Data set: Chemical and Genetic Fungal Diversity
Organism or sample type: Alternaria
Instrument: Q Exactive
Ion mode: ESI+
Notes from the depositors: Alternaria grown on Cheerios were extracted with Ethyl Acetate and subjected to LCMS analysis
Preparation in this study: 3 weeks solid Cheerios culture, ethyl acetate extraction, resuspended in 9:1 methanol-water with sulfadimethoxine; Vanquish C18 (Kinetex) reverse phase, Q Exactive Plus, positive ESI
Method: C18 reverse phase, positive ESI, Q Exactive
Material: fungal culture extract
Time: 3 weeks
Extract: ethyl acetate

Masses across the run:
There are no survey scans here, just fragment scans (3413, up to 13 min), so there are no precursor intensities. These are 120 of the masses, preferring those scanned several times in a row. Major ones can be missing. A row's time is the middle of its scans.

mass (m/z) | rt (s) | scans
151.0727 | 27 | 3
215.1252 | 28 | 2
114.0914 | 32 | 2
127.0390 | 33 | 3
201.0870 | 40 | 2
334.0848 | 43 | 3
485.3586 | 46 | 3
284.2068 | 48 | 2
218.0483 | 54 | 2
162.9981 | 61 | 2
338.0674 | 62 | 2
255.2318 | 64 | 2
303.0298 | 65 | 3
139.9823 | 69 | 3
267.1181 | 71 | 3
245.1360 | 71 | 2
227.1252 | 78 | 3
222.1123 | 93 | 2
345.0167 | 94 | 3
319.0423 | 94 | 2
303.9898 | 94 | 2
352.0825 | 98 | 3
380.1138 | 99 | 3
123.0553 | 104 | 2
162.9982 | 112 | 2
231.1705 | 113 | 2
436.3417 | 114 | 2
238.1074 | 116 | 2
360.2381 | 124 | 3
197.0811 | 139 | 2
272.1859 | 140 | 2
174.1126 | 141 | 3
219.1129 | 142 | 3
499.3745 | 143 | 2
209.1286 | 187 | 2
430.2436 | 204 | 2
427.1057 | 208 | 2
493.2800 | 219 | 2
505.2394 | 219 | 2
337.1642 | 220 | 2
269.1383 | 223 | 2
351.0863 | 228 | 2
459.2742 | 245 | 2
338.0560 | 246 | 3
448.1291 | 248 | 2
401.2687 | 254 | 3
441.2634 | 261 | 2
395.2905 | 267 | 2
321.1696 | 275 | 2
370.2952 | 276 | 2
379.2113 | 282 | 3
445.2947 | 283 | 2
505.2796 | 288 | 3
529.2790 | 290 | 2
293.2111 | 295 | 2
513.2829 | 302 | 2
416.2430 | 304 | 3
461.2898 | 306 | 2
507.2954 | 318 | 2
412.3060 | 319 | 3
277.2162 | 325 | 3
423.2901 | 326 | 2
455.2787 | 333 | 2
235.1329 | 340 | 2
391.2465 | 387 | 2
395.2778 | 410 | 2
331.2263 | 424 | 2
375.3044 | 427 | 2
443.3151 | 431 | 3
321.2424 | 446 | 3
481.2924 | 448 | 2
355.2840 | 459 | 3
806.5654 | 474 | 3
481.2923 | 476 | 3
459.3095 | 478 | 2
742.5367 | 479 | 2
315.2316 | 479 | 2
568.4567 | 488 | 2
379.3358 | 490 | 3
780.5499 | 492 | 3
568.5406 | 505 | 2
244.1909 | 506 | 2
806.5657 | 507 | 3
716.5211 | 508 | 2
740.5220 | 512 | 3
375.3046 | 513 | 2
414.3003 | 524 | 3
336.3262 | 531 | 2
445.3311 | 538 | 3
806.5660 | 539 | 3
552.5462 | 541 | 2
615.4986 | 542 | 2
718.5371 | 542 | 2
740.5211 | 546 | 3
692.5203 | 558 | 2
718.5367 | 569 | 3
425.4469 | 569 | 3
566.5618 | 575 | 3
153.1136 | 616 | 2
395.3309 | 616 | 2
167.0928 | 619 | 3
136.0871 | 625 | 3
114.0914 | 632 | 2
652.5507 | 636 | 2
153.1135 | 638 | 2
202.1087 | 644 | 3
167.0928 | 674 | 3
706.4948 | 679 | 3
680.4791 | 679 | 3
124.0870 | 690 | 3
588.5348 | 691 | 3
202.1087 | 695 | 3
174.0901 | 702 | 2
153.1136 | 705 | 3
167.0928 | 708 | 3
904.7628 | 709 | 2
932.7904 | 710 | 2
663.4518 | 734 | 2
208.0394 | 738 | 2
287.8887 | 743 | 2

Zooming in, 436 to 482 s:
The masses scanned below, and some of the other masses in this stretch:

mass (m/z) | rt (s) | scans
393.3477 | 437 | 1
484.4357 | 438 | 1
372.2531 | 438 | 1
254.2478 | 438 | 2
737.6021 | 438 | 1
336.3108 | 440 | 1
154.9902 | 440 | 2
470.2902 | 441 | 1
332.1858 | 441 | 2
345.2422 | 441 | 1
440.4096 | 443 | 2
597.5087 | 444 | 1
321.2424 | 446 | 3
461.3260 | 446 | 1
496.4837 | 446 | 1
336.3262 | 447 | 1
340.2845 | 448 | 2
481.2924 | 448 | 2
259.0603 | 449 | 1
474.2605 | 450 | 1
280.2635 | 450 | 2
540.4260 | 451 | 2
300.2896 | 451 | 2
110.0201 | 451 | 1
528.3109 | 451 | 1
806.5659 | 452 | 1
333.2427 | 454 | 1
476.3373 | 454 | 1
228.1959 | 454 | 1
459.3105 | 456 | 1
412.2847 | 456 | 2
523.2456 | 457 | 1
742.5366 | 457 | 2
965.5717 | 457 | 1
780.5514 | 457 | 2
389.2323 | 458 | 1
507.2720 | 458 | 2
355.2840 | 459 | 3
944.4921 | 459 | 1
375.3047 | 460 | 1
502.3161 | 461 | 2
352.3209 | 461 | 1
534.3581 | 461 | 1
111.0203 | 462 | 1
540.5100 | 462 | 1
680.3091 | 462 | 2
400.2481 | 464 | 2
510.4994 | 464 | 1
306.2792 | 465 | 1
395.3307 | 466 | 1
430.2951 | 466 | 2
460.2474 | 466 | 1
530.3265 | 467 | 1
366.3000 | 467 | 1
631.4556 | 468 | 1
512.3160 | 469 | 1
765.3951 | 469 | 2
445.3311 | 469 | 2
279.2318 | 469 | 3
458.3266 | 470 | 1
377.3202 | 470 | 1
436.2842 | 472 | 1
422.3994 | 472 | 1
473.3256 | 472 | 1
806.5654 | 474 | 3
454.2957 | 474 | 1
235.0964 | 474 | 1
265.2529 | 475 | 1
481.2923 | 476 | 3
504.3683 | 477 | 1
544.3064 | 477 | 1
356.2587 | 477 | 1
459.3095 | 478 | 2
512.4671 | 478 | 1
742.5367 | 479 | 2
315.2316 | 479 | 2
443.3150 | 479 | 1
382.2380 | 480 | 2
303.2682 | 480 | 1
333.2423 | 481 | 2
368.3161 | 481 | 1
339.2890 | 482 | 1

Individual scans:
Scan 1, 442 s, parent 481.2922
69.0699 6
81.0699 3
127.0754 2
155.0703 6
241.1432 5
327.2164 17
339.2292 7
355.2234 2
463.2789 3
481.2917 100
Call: C28H42NaO5+; most likely C28H42O5 as [M+Na]+. No structure assigned. (p = 0.76). Likely class: Prenol lipids. This scan alone may not settle the call.
Candidates for C28H42O5 [M+Na]+, with the chance of each:
Chaxine B, CC(C)C(C)C=CC(C)C1CCC2C(=CC(=O)OC3(C)CCC(O)CC3=O)C(=O)CCC21C 16%
none of these 84%
Annotated peaks:
69.0699 C5H9+
81.0699 C6H9+
127.0754 C7H11O2+
155.0703 C8H11O3+
241.1432 C13H21O4+
327.2164 C18H31O5+
339.2292 C21H32NaO2+
355.2234 C21H32NaO3+
481.2917 C28H42NaO5+ precursor

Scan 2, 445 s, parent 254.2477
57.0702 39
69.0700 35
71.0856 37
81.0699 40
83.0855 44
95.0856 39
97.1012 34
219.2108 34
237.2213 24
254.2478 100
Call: C16H32NO+; most likely C16H31NO as [M+H]+. No structure assigned. (p = 0.74). Likely class: Fatty Acyls.
Annotated peaks:
57.0702 C4H9+
69.0700 C5H9+
71.0856 C5H11+
81.0699 C6H9+
83.0855 C6H11+
95.0856 C7H11+
97.1012 C7H13+
219.2108 C16H27+ (loss of H2O + NH3)
237.2213 C16H29O+ (loss of NH3)
254.2478 C16H32NO+ precursor

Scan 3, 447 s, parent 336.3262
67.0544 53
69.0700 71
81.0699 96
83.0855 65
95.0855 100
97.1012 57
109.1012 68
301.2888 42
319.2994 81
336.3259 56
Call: Tentatively the lipid FA 22:2 amide (C22H41NO, [M+H]+). (p = 0.92).
Annotated peaks:
67.0544 C5H7+
69.0700 C5H9+
81.0699 C6H9+
83.0855 C6H11+
95.0855 C7H11+
97.1012 C7H13+
109.1012 C8H13+
301.2888 C22H37+ (loss of H2O + NH3)
319.2994 C22H39O+ (loss of NH3)
336.3259 C22H42NO+ precursor

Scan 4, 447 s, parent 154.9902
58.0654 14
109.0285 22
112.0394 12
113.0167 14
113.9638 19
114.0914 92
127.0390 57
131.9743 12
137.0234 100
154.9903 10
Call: Likely iron adduct ion: FeC4H7N2O+. This scan alone may not settle the call. (p = 0.91)

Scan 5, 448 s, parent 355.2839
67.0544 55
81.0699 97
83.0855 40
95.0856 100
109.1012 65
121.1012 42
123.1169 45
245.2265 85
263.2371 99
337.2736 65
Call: C21H39O4+; most likely C21H38O4 as [M+H]+. No structure assigned. (p = 0.97).
Annotated peaks:
67.0544 C5H7+
81.0699 C6H9+
83.0855 C6H11+
95.0856 C7H11+
109.1012 C8H13+
245.2265 C18H29+
263.2371 C18H31O+ (loss of C3H8O3)
337.2736 C21H37O3+ (loss of H2O)

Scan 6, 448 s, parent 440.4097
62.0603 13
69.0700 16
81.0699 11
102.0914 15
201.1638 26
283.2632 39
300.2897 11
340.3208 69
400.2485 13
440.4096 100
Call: Ion formula probably C27H54NO3+. (p = 0.61).
Annotated peaks:
62.0603 C2H8NO+
69.0700 C5H9+
81.0699 C6H9+
102.0914 C5H12NO+
201.1638 C15H21+
283.2632 C18H35O2+
300.2897 C18H38NO2+
340.3208 C21H42NO2+
440.4096 C27H54NO3+ precursor

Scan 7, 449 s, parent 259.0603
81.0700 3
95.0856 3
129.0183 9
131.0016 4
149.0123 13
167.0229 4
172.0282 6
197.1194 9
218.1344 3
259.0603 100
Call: Ion formula probably C14H11O5+. This spectrum alone may not be enough to confirm it.

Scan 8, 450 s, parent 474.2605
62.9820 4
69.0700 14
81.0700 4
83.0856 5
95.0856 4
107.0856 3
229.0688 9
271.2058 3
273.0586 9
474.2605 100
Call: Fragments with one fitting formula: 107.0856 C8H11+, 95.0856 C7H11+, 83.0856 C6H11+, 81.0700 C6H9+, 69.0700 C5H9+. No formula scored well. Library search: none.

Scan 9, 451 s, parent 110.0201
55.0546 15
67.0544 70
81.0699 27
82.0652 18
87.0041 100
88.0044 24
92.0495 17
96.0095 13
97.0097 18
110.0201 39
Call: Reads as inorganic or metal-containing ion. This scan alone may not settle the call. (p = 0.89)

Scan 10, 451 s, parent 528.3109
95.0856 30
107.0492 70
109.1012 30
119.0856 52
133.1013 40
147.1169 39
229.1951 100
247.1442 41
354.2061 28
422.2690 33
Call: Ion formula probably C34H42NO4+. (p = 0.77).
Candidates for C34H41NO4 [M+H]+, with the chance of each:
C=CC(C)=CC1(C)C=C(C)C2C3CC(C)CC(C)C3C3Oc4ccc(cc4)CC4C(=O)NC(=O)C4C(=O)C1C32 15%
C=CC(C)=CC1(C)C=C(C)C2C3CC(C)CC(C)C3C3Oc4ccc(cc4)CC4(O)C=C(C(=O)N4)C(=O)C1C32 10%
Phomapyrrolidone B, CC1=CC2(C)C(=C(C)C3C4CC(C)CC(C)C4C4Oc5ccc(cc5)CC5C(O)=NC(=O)C5C(=O)C2C43)C1C 8%
CC1=CC2(C)C(=C(C)C3C4CC(C)CC(C)C4C4Oc5ccc(cc5)CC5(O)C=C(C(=O)C2C43)C(O)=N5)C1C 3%
none of these 64%
Annotated peaks:
95.0856 C7H11+
107.0492 C7H7O+
109.1012 C8H13+
119.0856 C9H11+
147.1169 C11H15+
229.1951 C17H25+
354.2061 C22H28NO3+
422.2690 C27H36NO3+

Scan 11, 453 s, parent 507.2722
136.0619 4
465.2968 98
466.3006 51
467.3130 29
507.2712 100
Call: Ion formula C29H40NaO6+; adduct and structure open. Another ion of the same compound would help confirm this. Much of the strong signal is not assigned to this ion.

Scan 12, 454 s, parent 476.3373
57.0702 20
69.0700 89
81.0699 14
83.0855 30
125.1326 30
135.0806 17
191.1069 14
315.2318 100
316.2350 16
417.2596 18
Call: Ion formula probably C28H46NO5+. (p = 0.79).
Annotated peaks:
57.0702 C4H9+
69.0700 C5H9+
81.0699 C6H9+
83.0855 C6H11+
125.1326 C9H17+
135.0806 C9H11O+
191.1069 C12H15O2+
315.2318 C21H31O2+

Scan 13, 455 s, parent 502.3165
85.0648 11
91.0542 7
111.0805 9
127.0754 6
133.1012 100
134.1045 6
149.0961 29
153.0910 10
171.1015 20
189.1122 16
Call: [M+NH4]+ of C29H40O6; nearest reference CCCc1ccc(C2OC(C(O)CO)C3OC(c4ccc(CCC)cc4)OC(CCC)C3O2)cc1, or a close isomer.
Annotated peaks:
85.0648 C5H9O+
91.0542 C7H7+
149.0961 C10H13O+
153.0910 C9H13O2+
171.1015 C9H15O3+
189.1122 C9H17O4+

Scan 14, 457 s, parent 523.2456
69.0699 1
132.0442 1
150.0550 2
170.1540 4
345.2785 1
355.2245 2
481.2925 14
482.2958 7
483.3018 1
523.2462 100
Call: Elutes with scan 13, and the two masses fit one molecule, C29H40O6, as [M+NH4]+ there and [M+K]+ here. Going by this scan only: Ion formula probably C32H36NaO5+. Another ion of the same compound would help confirm this.

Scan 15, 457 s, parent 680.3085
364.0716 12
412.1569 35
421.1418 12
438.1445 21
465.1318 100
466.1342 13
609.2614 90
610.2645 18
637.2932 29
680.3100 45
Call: No formula scored well. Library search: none.

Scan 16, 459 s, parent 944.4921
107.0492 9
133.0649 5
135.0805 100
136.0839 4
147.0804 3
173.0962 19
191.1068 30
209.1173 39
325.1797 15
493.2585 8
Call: C57H70NO11+; most likely C57H66O11 as [M+NH4]+. No structure assigned. (p = 0.85).
Candidates for C57H66O11 [M+NH4]+, with the chance of each:
CC(C)(c1ccc(OCC(O)CO)cc1)c1ccc(OCC(O)COc2ccc(C(C)(C)c3ccc(OCC(O)COc4ccc(C(C)(C)c5ccc(OCC6CO6)cc5)cc4)cc3)cc2)cc1 (in silico) 16%
none of these 84%
Annotated peaks:
107.0492 C7H7O+
133.0649 C9H9O+
135.0805 C9H11O+
173.0962 C12H13O+
191.1068 C12H15O2+
209.1173 C12H17O3+
325.1797 C21H25O3+
493.2585 C30H37O6+

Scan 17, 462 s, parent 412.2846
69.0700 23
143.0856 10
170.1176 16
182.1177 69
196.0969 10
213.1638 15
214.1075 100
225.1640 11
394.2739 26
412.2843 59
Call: Ion formula C26H38NO3+; adduct and structure open. (p = 0.99). Likely class: Prenol lipids.
Annotated peaks:
69.0700 C5H9+
143.0856 C11H11+
170.1176 C9H16NO2+
182.1177 C10H16NO2+
196.0969 C10H14NO3+
213.1638 C16H21+
225.1640 C17H21+
394.2739 C26H36NO2+ (loss of H2O)
412.2843 C26H38NO3+ precursor

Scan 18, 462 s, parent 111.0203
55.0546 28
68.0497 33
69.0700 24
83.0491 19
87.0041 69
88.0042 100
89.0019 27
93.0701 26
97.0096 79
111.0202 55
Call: No formula scored well. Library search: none.

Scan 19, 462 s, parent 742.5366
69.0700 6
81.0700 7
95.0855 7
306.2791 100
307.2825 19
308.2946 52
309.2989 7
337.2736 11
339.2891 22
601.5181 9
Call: Tentatively LNAPE 18:1/N-18:2, CCCCCC=CCC=CCCCCCCCC(=O)NCCOP(=O)(O)OCC(O)COC(=O)CCCCCCCC=CCCCCCCCC or a related isomer (C41H76NO8P, [M+H]+). (p = 0.56). Likely class: Glycerophospholipids.
Annotated peaks:
69.0700 C5H9+
81.0700 C6H9+
95.0855 C7H11+
306.2791 C20H36NO+
308.2946 C20H38NO+
337.2736 C21H37O3+
339.2891 C21H39O3+
601.5181 C39H69O4+

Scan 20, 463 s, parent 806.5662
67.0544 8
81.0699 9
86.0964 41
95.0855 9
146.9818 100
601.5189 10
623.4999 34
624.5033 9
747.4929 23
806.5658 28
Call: C44H82NNaO8P+; most likely C44H82NO8P as [M+Na]+. No structure assigned. (p = 0.84). Likely class: Glycerophospholipids.
Annotated peaks:
67.0544 C5H7+
81.0699 C6H9+
86.0964 C5H12N+
95.0855 C7H11+
146.9818 C2H5NaO4P+
747.4929 C41H73NaO8P+ (loss of C3H9N)
806.5658 C44H82NNaO8P+ precursor

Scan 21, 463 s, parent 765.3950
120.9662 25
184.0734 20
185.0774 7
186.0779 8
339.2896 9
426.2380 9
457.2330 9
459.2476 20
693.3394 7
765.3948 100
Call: No formula scored well. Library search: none.

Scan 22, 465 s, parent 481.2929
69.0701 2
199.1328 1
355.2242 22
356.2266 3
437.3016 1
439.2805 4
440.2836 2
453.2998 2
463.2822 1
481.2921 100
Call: C28H42NaO5+; most likely C28H42O5 as [M+Na]+. No structure assigned. (p = 0.77). Likely class: Prenol lipids.
Annotated peaks:
69.0701 C5H9+
199.1328 C11H19O3+
355.2242 C21H32NaO3+
437.3016 C27H42NaO3+ (loss of CO2)
463.2822 C28H40NaO4+ (loss of H2O)
481.2921 C28H42NaO5+ precursor

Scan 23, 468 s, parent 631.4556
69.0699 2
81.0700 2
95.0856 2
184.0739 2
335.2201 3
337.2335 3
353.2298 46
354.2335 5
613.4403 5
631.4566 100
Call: Ion formula probably C36H64NaO7+. This scan alone may not settle the call. (p = 0.72).
Annotated peaks:
69.0699 C5H9+
81.0700 C6H9+
95.0856 C7H11+
335.2201 C18H32NaO4+
353.2298 C18H34NaO5+
631.4566 C36H64NaO7+ precursor

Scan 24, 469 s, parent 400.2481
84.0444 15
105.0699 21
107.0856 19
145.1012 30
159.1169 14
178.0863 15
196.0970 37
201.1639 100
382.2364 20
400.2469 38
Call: C24H33NO4, [M+H]+: Altersetin or an isomer (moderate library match). C1CC2C(C=CC(C=CC=CC)C2(C)C(O)=C2C(=O)C(C(C)O)N=C2O)CC1C The spectrum does not separate it from CC=CC=CC1C=CC2CC(C)CCC2C1(C)C(=O)c1c(O)[nH]c(C(C)O)c1O.
Annotated peaks:
84.0444 C4H6NO+
105.0699 C8H9+
107.0856 C8H11+
145.1012 C11H13+
159.1169 C12H15+
178.0863 C10H12NO2+
196.0970 C10H14NO3+
201.1639 C15H21+
400.2469 C24H34NO4+ precursor

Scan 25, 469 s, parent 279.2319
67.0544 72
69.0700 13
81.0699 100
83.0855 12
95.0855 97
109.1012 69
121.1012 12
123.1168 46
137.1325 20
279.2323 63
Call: Ion formula C18H31O2+; adduct and structure open. (p = 1.00). Likely class: Fatty Acyls.
Annotated peaks:
67.0544 C5H7+
69.0700 C5H9+
81.0699 C6H9+
83.0855 C6H11+
95.0855 C7H11+
109.1012 C8H13+
137.1325 C10H17+
279.2323 C18H31O2+ precursor

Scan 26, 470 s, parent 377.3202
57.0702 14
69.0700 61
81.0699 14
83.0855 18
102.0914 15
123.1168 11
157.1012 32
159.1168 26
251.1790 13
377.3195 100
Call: Ion formula C28H41+; adduct and structure open. (p = 0.99).
Candidates for C28H44O2 [M+H-2H2O]+, with the chance of each:
CC1=C(C=CC2=CCCC3(C)C2CCC3C(C)C=CC(C)C(C)C)CC(O)CC1O 6%
CC(C)C(C)C=CC(C)C1CCC2C3=C(CCC21C)C1(C)CCC(O)CC1(O)C=C3 (in silico) 5%
none of these 89%
Annotated peaks:
57.0702 C4H9+
69.0700 C5H9+
81.0699 C6H9+
83.0855 C6H11+
157.1012 C12H13+
159.1168 C12H15+
251.1790 C19H23+
377.3195 C28H41+ precursor

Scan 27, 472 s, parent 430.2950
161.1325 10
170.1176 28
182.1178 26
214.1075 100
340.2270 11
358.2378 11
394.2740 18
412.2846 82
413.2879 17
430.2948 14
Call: C26H39NO4, [M+H]+, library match (level 2). SMILES CCC(C)c1c(O)c(C(=O)C2C3C(C)CC(C)CC3C=CC2C2(C)OC2C)c(O)n1C.
Annotated peaks:
161.1325 C12H17+
170.1176 C9H16NO2+ (piece *c1c(O)c(C(C)CC)n(C)c1O)
182.1178 C10H16NO2+
214.1075 C10H16NO4+
340.2270 C22H30NO2+ (loss of C4H10O2)
358.2378 C22H32NO3+ (piece *C1C=CC2CC(C)CC(C)C2C1C(=O)c1c(O)c(C(C)CC)n(C)c1O)
394.2740 C26H36NO2+ (loss of 2 H2O)
412.2846 C26H38NO3+ (loss of H2O)
430.2948 C26H40NO4+ precursor

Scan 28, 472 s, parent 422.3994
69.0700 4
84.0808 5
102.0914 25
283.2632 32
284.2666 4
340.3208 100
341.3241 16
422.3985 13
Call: Ion formula C27H52NO2+; adduct and structure open. (p = 0.96).
Annotated peaks:
69.0700 C5H9+
84.0808 C5H10N+
102.0914 C5H12NO+
283.2632 C18H35O2+
340.3208 C21H42NO2+ (loss of C6H10)
422.3985 C27H52NO2+ precursor

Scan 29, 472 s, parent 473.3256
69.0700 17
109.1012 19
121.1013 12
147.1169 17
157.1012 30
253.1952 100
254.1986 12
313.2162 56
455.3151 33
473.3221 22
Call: Ion formula C29H45O5+; adduct and structure open. (p = 1.00).
Annotated peaks:
69.0700 C5H9+
109.1012 C8H13+
147.1169 C11H15+
157.1012 C12H13+
253.1952 C19H25+
313.2162 C21H29O2+
455.3151 C29H43O4+ (loss of H2O)
473.3221 C29H45O5+ precursor

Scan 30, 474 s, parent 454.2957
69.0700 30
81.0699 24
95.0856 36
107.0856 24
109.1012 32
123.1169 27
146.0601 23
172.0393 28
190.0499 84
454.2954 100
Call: Ion formula probably C28H40NO4+. (p = 0.82).
Annotated peaks:
69.0700 C5H9+
81.0699 C6H9+
95.0856 C7H11+
107.0856 C8H11+
109.1012 C8H13+
146.0601 C9H8NO+
172.0393 C10H6NO2+
190.0499 C10H8NO3+
454.2954 C28H40NO4+ precursor

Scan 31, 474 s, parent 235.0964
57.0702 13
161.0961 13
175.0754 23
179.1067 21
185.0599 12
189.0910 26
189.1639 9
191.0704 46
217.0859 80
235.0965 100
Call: C13H15O4+; most likely C13H14O4 as [M+H]+. No structure assigned. (p = 0.83).
Annotated peaks:
57.0702 C4H9+
161.0961 C11H13O+ (loss of C2H2O3)
175.0754 C11H11O2+ (loss of C2H4O2)
179.1067 C11H15O2+ (loss of C2O2)
185.0599 C12H9O2+
189.0910 C12H13O2+ (loss of CH2O2)
191.0704 C11H11O3+ (loss of C2H4O)
217.0859 C13H13O3+ (loss of H2O)
235.0965 C13H15O4+ precursor

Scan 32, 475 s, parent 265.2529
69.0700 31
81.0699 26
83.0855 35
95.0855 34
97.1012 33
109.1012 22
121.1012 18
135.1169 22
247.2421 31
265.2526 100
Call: Ion formula C18H33O+; adduct and structure open. (p = 1.00). Likely class: Fatty Acyls.
Annotated peaks:
69.0700 C5H9+
81.0699 C6H9+
83.0855 C6H11+
95.0855 C7H11+
97.1012 C7H13+
109.1012 C8H13+
135.1169 C10H15+
247.2421 C18H31+ (loss of H2O)
265.2526 C18H33O+ precursor

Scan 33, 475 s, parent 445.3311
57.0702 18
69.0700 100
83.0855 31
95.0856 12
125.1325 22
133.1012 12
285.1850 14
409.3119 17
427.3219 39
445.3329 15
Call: C28H45O4+; most likely C28H44O4 as [M+H]+. No structure assigned. (p = 0.91).
Candidates for C28H44O4 [M+H]+, with the chance of each:
3beta,5alpha,9alpha-trihydroxyergosta-7,22-dien-6-one, CC(C)C(C)C=CC(C)C1CCC2C3=CC(=O)C4(O)CC(O)CCC4(C)C3(O)CCC21C 33%
CC(C)C(C)C=CC(C)C1CCC2C3(CCC12C)CC(=O)C1(O)CC(O)CCC1(C)C3=O 8%
CC(C)C(C)C=CC(C)C1CCC2C1(C)CCC1C23OOC2(C=C3O)CC(O)CCC12C 7%
5,9-Epidioxy-3-hydroxyergost-7-en-6-one, CC(C)C(C)CCC(C)C1CCC2C3=CC(=O)C45CC(O)CCC4(C)C3(CCC21C)OO5 3%
none of these 49%
Annotated peaks:
57.0702 C4H9+
69.0700 C5H9+
83.0855 C6H11+
95.0856 C7H11+
125.1325 C9H17+
285.1850 C19H25O2+
427.3219 C28H43O3+ (loss of H2O)
445.3329 C28H45O4+ precursor

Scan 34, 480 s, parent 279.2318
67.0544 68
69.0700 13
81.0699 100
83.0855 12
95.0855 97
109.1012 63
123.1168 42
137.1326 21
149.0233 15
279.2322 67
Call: Ion formula C18H31O2+; adduct and structure open. (p = 1.00). Likely class: Fatty Acyls.
Annotated peaks:
67.0544 C5H7+
69.0700 C5H9+
81.0699 C6H9+
83.0855 C6H11+
95.0855 C7H11+
109.1012 C8H13+
137.1326 C10H17+
279.2322 C18H31O2+ precursor

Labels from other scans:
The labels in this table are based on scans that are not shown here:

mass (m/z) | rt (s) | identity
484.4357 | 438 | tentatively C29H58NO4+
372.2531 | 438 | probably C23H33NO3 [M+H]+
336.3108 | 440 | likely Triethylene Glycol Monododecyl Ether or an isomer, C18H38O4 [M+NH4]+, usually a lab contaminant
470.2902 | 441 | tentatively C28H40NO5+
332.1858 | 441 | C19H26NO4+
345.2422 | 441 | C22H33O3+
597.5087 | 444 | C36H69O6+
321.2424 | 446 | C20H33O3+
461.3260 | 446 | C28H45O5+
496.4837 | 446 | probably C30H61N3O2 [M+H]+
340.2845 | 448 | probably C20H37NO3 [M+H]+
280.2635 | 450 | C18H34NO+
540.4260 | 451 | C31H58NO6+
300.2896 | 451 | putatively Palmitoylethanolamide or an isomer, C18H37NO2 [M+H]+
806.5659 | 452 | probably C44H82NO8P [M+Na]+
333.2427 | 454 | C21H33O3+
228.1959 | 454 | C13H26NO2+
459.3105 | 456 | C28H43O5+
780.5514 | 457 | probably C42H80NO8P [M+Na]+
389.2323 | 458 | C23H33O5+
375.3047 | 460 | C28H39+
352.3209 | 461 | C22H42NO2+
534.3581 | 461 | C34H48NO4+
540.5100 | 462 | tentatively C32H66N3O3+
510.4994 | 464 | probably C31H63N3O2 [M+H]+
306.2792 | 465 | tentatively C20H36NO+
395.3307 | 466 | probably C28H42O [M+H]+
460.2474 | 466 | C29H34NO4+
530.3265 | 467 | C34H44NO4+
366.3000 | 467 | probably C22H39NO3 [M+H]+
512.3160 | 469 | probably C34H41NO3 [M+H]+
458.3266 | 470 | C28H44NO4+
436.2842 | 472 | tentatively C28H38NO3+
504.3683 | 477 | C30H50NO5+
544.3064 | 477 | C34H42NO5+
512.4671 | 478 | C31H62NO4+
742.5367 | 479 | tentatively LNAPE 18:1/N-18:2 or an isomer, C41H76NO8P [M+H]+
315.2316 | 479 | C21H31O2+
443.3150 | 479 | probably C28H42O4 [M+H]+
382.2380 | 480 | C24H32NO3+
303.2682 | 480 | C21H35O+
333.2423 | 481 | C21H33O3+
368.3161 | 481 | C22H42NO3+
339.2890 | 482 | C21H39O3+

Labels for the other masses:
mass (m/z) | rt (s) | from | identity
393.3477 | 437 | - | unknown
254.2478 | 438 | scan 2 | probably C16H31NO [M+H]+
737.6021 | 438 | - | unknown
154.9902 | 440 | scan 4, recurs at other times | probably an iron adduct ion (perhaps background, or a peak's tail)
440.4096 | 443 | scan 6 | tentatively C27H54NO3+
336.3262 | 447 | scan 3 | tentatively FA 22:2 amide, C22H41NO [M+H]+, usually a lab contaminant
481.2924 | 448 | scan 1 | probably C28H42O5 [M+Na]+
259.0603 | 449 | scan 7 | tentatively C14H11O5+
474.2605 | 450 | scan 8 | unknown
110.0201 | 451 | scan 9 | probably an inorganic or metal-containing ion
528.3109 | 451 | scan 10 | tentatively C34H42NO4+
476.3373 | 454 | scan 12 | tentatively C28H46NO5+
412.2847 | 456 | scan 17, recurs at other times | C26H38NO3+ (perhaps background, or a peak's tail)
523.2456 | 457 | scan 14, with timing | tentatively C32H36NaO5+, though it may just be [M+K]+ of the molecule that gives 502.3161 (C29H40O6)
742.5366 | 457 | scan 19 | tentatively LNAPE 18:1/N-18:2 or an isomer, C41H76NO8P [M+H]+
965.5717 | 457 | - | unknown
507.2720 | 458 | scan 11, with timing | probably [M+Na]+ of the molecule that gives 502.3161 (C29H40O6)
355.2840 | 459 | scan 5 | probably C21H38O4 [M+H]+
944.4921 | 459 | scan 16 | probably C57H66O11 [M+NH4]+
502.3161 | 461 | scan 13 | tentatively CCCc1ccc(C2OC(C(O)CO)C3OC(c4ccc(CCC)cc4)OC(CCC)C3O2)cc1 or an isomer, C29H40O6 [M+NH4]+
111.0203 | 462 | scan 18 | unknown
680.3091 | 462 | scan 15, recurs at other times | unknown (perhaps background, or a peak's tail)
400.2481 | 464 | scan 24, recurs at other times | tentatively Altersetin or an isomer, C24H33NO4 [M+H]+ (perhaps background, or a peak's tail)
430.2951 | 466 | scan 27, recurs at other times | putatively CCC(C)c1c(O)c(C(=O)C2C3C(C)CC(C)CC3C=CC2C2(C)OC2C)c(O)n1C, C26H39NO4 [M+H]+ (perhaps background, or a peak's tail)
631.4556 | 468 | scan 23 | tentatively C36H64NaO7+
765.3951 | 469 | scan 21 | unknown
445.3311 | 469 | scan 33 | probably C28H44O4 [M+H]+
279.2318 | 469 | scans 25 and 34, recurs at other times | C18H31O2+ (perhaps background, or a peak's tail)
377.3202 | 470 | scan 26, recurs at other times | C28H41+ (perhaps background, or a peak's tail)
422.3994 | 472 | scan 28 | C27H52NO2+
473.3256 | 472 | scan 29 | C29H45O5+
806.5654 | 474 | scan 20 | probably C44H82NO8P [M+Na]+
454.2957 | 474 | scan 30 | tentatively C28H40NO4+
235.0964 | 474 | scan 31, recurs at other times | probably C13H14O4 [M+H]+ (perhaps background, or a peak's tail)
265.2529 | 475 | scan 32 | C18H33O+
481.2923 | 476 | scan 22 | probably C28H42O5 [M+Na]+
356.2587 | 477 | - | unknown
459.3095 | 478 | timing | probably [M+H]+ of the molecule that gives 481.2923 (C28H42O5)

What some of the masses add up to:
- At 461 s, 2 masses probably come from one molecule, tentatively CCCc1ccc(C2OC(C(O)CO)C3OC(c4ccc(CCC)cc4)OC(CCC)C3O2)cc1 or an isomer (C29H40O6): 502.3161 [M+NH4]+ and 507.2720 [M+Na]+.
- At 476 s, 2 masses probably come from one molecule, C28H42O5: 481.2923 [M+Na]+ and 459.3095 [M+H]+.